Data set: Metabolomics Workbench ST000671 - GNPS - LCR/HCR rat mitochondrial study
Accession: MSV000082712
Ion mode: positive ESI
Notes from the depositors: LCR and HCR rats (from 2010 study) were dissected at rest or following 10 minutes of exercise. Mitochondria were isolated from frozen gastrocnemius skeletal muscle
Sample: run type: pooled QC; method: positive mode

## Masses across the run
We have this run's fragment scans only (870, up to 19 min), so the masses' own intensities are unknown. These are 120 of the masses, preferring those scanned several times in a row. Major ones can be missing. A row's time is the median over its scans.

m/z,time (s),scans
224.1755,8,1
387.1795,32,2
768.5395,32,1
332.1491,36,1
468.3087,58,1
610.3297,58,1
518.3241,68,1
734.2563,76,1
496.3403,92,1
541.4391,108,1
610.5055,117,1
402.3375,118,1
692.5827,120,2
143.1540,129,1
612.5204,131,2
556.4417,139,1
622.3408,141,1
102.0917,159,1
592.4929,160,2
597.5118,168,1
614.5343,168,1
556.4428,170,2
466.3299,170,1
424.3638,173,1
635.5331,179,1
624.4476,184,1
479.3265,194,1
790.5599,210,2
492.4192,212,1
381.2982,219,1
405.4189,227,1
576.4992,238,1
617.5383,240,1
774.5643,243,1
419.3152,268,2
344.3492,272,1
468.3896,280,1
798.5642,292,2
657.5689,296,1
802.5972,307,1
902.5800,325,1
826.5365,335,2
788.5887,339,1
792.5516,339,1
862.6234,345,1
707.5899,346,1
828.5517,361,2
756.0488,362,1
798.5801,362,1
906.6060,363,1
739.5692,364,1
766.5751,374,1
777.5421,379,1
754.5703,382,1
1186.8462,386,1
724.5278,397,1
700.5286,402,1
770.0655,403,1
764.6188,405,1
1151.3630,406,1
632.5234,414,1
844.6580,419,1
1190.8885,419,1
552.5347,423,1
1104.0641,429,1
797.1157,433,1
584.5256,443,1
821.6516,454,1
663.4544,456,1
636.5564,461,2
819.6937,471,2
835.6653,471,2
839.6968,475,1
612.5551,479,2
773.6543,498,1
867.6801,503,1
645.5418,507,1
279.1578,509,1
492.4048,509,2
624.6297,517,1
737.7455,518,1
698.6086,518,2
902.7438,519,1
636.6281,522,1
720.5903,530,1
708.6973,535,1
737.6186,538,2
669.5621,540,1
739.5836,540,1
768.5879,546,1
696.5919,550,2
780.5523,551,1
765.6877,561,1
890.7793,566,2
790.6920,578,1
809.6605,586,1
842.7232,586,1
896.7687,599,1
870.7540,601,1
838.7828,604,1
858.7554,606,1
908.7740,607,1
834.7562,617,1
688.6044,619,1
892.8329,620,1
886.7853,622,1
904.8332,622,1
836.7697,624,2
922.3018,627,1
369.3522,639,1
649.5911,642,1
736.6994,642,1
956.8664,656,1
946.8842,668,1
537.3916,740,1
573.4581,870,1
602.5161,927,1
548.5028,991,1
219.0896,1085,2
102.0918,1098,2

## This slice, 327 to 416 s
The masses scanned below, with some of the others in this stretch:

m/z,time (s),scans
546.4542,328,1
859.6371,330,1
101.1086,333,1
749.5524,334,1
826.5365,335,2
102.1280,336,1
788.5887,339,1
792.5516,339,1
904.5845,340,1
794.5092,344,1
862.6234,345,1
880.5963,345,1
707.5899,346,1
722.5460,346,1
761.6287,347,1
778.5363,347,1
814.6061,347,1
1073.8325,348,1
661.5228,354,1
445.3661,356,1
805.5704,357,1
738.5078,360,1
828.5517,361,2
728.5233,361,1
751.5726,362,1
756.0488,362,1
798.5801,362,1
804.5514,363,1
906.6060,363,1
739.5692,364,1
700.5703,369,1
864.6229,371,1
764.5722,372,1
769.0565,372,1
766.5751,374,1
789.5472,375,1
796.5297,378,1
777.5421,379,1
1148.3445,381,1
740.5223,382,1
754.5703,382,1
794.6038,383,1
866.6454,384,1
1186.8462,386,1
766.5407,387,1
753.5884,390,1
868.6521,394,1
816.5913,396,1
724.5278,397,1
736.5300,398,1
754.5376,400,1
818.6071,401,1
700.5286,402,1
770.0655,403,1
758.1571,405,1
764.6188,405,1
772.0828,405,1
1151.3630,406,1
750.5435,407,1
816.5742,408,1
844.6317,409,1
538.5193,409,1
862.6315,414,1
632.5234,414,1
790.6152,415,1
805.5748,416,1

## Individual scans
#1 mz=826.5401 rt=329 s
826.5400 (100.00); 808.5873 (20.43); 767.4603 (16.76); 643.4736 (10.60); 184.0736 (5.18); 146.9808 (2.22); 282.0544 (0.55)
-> Composition C46H78NNaO8P+; not identified further. Likely class: Glycerophospholipids.
Annotated peaks:
- 767.4603 C43H69NaO8P+ (loss of C3H9N)
- 826.5400 C46H78NNaO8P+ precursor

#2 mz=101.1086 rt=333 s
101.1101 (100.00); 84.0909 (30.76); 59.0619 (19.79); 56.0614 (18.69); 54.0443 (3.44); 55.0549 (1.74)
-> Mass differences fit C3H6 to 59.0619. Fragments with one fitting formula: 55.0549 C4H7+.

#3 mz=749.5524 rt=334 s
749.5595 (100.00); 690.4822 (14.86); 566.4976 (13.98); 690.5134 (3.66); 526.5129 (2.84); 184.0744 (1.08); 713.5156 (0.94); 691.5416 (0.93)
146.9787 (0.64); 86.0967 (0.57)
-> Ion C41H79N2NaO6P+, likely [M+Na]+ of C41H79N2O6P; structure open. Likely class: Sphingolipids.
Annotated peaks:
- 690.4822 C38H70NNaO6P+ (loss of C3H9N)
- 691.5416 C40H77NaO5P+ (loss of CH2N2O)
- 749.5595 C41H79N2NaO6P+ precursor

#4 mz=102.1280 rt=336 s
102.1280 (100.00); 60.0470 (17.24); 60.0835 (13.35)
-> Ion formula probably C6H16N+.

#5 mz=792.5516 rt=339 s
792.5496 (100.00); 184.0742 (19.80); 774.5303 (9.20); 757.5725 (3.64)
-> Ion C45H79NO8P+, likely [M+H]+ of C45H78NO8P; structure open.
Annotated peaks:
- 184.0742 C5H15NO4P+
- 792.5496 C45H79NO8P+ precursor

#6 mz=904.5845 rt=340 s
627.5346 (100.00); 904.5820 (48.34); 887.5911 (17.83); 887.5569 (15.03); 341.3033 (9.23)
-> Ion C47H87NO13P+, likely [M+NH4]+ of C47H83O13P; structure open. Likely class: Glycerophospholipids.
Annotated peaks:
- 627.5346 C41H71O4+
- 887.5911 C47H86NO12P+•
- 904.5820 C47H87NO13P+ precursor

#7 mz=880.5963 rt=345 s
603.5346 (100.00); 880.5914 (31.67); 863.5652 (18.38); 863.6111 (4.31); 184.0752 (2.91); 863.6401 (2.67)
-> Fragments are those of a phosphatidylinositol. Mass fits PI 36:2, C45H83O13P, as [M+NH4]+.
Annotated peaks:
- 603.5346 C39H71O4+
- 863.5652 C45H84O13P+ (loss of NH3)
- 880.5914 C45H87NO13P+ precursor

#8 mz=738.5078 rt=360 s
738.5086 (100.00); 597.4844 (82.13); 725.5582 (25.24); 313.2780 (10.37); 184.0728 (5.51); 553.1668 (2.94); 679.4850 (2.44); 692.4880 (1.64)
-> Composition C41H73NO8P+; not identified further.

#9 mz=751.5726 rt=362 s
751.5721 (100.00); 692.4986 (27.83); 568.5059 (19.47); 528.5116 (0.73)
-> [M+Na]+ of SM 36:2;O2, C41H81N2O6P.
Annotated peaks:
- 568.5059 C36H67NNaO2+
- 692.4986 C38H72NNaO6P+ (loss of C3H9N)
- 751.5721 C41H81N2NaO6P+ precursor

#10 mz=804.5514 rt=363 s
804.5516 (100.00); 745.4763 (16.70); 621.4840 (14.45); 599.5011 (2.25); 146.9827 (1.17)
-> Ion C44H80NNaO8P+, likely [M+Na]+ of C44H80NO8P; structure open.
Annotated peaks:
- 146.9827 C2H5NaO4P+
- 745.4763 C41H71NaO8P+ (loss of C3H9N)
- 804.5516 C44H80NNaO8P+ precursor

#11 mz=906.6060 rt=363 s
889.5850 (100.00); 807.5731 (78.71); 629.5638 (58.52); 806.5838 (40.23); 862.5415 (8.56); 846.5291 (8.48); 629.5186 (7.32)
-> Composition C47H89NO13P+; not identified further. Likely class: Glycerophospholipids. This scan alone may not settle the call.
Annotated peaks:
- 629.5186 C40H69O5+
- 806.5838 C46H80NO10+
- 807.5731 C43H84O11P+ (loss of C4H5NO2)
- 862.5415 C44H81NO13P+ (loss of C3H8)
- 889.5850 C47H86O13P+ (loss of NH3)

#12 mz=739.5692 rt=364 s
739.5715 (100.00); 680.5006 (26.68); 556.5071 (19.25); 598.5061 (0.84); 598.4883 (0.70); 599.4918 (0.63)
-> Ion C40H81N2NaO6P+, likely [M+Na]+ of C40H81N2O6P; structure open. Likely class: Sphingolipids.
Annotated peaks:
- 680.5006 C37H72NNaO6P+ (loss of C3H9N)
- 739.5715 C40H81N2NaO6P+ precursor

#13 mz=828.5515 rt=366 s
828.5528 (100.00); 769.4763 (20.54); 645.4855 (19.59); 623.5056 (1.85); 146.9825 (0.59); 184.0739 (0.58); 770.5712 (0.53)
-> Ion C46H80NNaO8P+, likely [M+Na]+ of C46H80NO8P; structure open. Likely class: Glycerophospholipids.
Annotated peaks:
- 769.4763 C43H71NaO8P+ (loss of C3H9N)
- 828.5528 C46H80NNaO8P+ precursor

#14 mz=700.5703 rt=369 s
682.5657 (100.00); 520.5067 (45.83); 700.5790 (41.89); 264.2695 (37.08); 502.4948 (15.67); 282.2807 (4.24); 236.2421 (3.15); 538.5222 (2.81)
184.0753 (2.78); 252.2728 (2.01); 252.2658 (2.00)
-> Lipid: HexCer 18:1;O2/16:0 (C40H77NO8, [M+H]+).
Annotated peaks:
- 264.2695 C18H34N+
- 282.2807 C18H36NO+
- 520.5067 C34H66NO2+
- 682.5657 C40H76NO7+ (loss of H2O)
- 700.5790 C40H78NO8+ precursor

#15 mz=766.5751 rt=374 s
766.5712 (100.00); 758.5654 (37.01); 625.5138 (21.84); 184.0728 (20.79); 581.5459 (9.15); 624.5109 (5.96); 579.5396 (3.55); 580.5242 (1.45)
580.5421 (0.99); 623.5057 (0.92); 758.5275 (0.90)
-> ether phosphatidylcholine; PC O-36:5; C44H80NO7P; [M+H]+.
Annotated peaks:
- 184.0728 C5H15NO4P+
- 624.5109 C37H71NO4P+
- 766.5712 C44H81NO7P+ precursor

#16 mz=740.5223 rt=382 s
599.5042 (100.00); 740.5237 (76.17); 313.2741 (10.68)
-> Composition C41H75NO8P+; not identified further. Likely class: Glycerophospholipids.
Annotated peaks:
- 313.2741 C19H37O3+
- 599.5042 C39H67O4+
- 740.5237 C41H75NO8P+ precursor

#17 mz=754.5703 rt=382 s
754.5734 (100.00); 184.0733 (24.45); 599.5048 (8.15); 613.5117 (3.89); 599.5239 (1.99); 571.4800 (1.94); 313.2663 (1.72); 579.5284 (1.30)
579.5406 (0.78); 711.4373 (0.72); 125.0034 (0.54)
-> Ion formula probably C43H81NO7P+.
Annotated peaks:
- 184.0733 C5H15NO4P+
- 599.5048 C39H67O4+
- 754.5734 C43H81NO7P+ precursor

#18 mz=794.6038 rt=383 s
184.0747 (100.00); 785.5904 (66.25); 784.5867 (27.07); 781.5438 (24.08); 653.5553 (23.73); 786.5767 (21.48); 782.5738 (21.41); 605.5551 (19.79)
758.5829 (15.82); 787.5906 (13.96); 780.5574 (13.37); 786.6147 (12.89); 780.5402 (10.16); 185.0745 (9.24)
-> Lipid: PC O-38:5 (C46H84NO7P, [M+H]+).
Annotated peaks:
- 184.0747 C5H15NO4P+
- 653.5553 C43H73O4+
- 758.5829 C46H81NO5P+ (loss of 2 H2O)

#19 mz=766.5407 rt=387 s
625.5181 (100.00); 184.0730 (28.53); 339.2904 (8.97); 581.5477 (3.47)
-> Composition C43H77NO8P+; not identified further.

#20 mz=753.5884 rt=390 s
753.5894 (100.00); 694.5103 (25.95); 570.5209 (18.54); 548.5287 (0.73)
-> Composition C41H83N2NaO6P+; not identified further.

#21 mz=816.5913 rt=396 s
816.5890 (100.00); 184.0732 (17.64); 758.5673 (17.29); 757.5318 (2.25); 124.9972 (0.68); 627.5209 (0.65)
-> ether phosphatidylcholine; PC O-40:8; C48H82NO7P; [M+H]+. Sum composition; the individual chains are not resolved.
Annotated peaks:
- 184.0732 C5H15NO4P+
- 816.5890 C48H83NO7P+ precursor

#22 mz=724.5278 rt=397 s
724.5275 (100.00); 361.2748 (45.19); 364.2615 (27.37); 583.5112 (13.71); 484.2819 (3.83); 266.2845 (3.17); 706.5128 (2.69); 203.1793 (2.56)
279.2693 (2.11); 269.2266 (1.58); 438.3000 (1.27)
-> Tentatively the lipid PE O-36:5 (C41H74NO7P, [M+H]+).
Annotated peaks:
- 203.1793 C15H23+
- 266.2845 C18H36N+
- 279.2693 C19H35O+
- 361.2748 C23H37O3+
- 364.2615 C18H39NO4P+
- 484.2819 C25H43NO6P+
- 583.5112 C39H67O3+
- 724.5275 C41H75NO7P+ precursor

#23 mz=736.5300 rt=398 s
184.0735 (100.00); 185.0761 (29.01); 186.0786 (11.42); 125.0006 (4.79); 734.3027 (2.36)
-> Level 3: PC O-34:6 | C42H74NO7P | [M+H]+. Only the total of carbons and double bonds is known.
Annotated peaks:
- 125.0006 C2H6O4P+
- 184.0735 C5H15NO4P+

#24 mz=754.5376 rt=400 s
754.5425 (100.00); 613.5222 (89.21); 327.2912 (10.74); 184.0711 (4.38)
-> Composition C42H77NO8P+; not identified further. Likely class: Glycerophospholipids.
Annotated peaks:
- 327.2912 C20H39O3+
- 613.5222 C40H69O4+
- 754.5425 C42H77NO8P+ precursor

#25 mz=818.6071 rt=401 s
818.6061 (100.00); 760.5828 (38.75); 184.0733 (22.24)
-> Probably PC O-40:7, C48H84NO7P, as [M+H]+.
Annotated peaks:
- 184.0733 C5H15NO4P+
- 760.5828 C46H81O6P+•
- 818.6061 C48H85NO7P+ precursor

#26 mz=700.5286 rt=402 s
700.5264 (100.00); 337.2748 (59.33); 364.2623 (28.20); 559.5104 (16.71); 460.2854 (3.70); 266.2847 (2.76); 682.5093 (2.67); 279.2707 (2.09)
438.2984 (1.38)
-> Tentatively the lipid PE O-34:3 (C39H74NO7P, [M+H]+).
Annotated peaks:
- 266.2847 C18H36N+
- 337.2748 C21H37O3+
- 460.2854 C23H43NO6P+
- 559.5104 C37H67O3+
- 700.5264 C39H75NO7P+ precursor

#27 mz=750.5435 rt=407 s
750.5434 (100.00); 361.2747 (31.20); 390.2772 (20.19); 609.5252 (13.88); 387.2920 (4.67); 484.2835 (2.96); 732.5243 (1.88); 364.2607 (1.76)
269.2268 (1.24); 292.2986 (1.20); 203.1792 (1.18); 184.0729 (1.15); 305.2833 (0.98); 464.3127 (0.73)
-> Ion C43H77NO7P+, likely [M+H]+ of C43H76NO7P; structure open. Likely class: Glycerophospholipids.
Annotated peaks:
- 361.2747 C23H37O3+
- 364.2607 C18H39NO4P+
- 387.2920 C25H39O3+
- 390.2772 C20H41NO4P+
- 484.2835 C25H43NO6P+
- 609.5252 C41H69O3+
- 750.5434 C43H77NO7P+ precursor

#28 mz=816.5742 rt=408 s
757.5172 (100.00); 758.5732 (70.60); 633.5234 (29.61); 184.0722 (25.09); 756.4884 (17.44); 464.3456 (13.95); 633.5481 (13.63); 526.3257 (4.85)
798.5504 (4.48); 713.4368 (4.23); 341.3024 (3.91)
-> Ion formula probably C44H83NO10P+. The call may need more than this one scan.

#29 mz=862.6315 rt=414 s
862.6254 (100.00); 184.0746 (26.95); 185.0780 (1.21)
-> Ion formula probably C48H90NNaO8P+. This ion alone may not settle the call.

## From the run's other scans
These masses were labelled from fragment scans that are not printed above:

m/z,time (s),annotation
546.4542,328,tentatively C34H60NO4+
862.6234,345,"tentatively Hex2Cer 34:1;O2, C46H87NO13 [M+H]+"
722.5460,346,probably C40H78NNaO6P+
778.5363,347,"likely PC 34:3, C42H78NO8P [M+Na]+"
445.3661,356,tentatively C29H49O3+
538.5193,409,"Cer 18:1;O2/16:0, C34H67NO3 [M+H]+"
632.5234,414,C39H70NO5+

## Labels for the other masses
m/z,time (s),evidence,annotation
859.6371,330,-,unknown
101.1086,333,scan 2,unknown
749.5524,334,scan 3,probably C41H79N2O6P [M+Na]+
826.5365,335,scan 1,C46H78NNaO8P+
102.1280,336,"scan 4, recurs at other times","tentatively C6H16N+ (perhaps background, or a peak's tail)"
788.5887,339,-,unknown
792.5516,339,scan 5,probably C45H78NO8P [M+H]+
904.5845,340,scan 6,probably C47H83O13P [M+NH4]+
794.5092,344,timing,probably [M+K]+ of the molecule that gives 778.5363 (likely PC 34:3)
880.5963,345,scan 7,"PI 36:2, C45H83O13P [M+NH4]+"
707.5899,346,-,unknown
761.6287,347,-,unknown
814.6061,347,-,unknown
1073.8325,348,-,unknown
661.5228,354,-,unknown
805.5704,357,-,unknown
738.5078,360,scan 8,probably C41H73NO8P+
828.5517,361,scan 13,probably C46H80NO8P [M+Na]+
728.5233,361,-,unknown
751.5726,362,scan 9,"SM 36:2;O2, C41H81N2O6P [M+Na]+"
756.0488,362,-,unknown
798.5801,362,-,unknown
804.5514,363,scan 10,probably C44H80NO8P [M+Na]+
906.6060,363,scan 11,probably C47H89NO13P+
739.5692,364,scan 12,probably C40H81N2O6P [M+Na]+
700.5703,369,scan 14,"HexCer 18:1;O2/16:0, C40H77NO8 [M+H]+"
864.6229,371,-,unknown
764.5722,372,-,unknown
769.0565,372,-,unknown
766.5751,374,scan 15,"PC O-36:5, C44H80NO7P [M+H]+"
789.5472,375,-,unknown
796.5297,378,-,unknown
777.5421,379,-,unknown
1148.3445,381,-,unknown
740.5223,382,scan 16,C41H75NO8P+
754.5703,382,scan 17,tentatively C43H81NO7P+
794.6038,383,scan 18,"PC O-38:5, C46H84NO7P [M+H]+"
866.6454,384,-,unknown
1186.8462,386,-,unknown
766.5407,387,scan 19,probably C43H77NO8P+
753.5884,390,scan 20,probably C41H83N2NaO6P+
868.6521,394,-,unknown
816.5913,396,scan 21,"PC O-40:8, C48H82NO7P [M+H]+"
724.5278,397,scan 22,"tentatively PE O-36:5, C41H74NO7P [M+H]+"
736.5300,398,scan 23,"PC O-34:6, C42H74NO7P [M+H]+"
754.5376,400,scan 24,C42H77NO8P+
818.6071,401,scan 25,"likely PC O-40:7, C48H84NO7P [M+H]+"
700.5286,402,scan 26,"tentatively PE O-34:3, C39H74NO7P [M+H]+"
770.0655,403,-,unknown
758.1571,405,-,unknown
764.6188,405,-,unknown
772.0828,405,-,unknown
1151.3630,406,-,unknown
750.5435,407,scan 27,probably C43H76NO7P [M+H]+
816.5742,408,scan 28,tentatively C44H83NO10P+
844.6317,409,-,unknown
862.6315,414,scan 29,tentatively C48H90NNaO8P+
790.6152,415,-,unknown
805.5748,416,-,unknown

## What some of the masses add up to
- At 347 s, 2 masses probably come from one molecule, likely PC 34:3 (C42H78NO8P): 778.5363 [M+Na]+ and 794.5092 [M+K]+.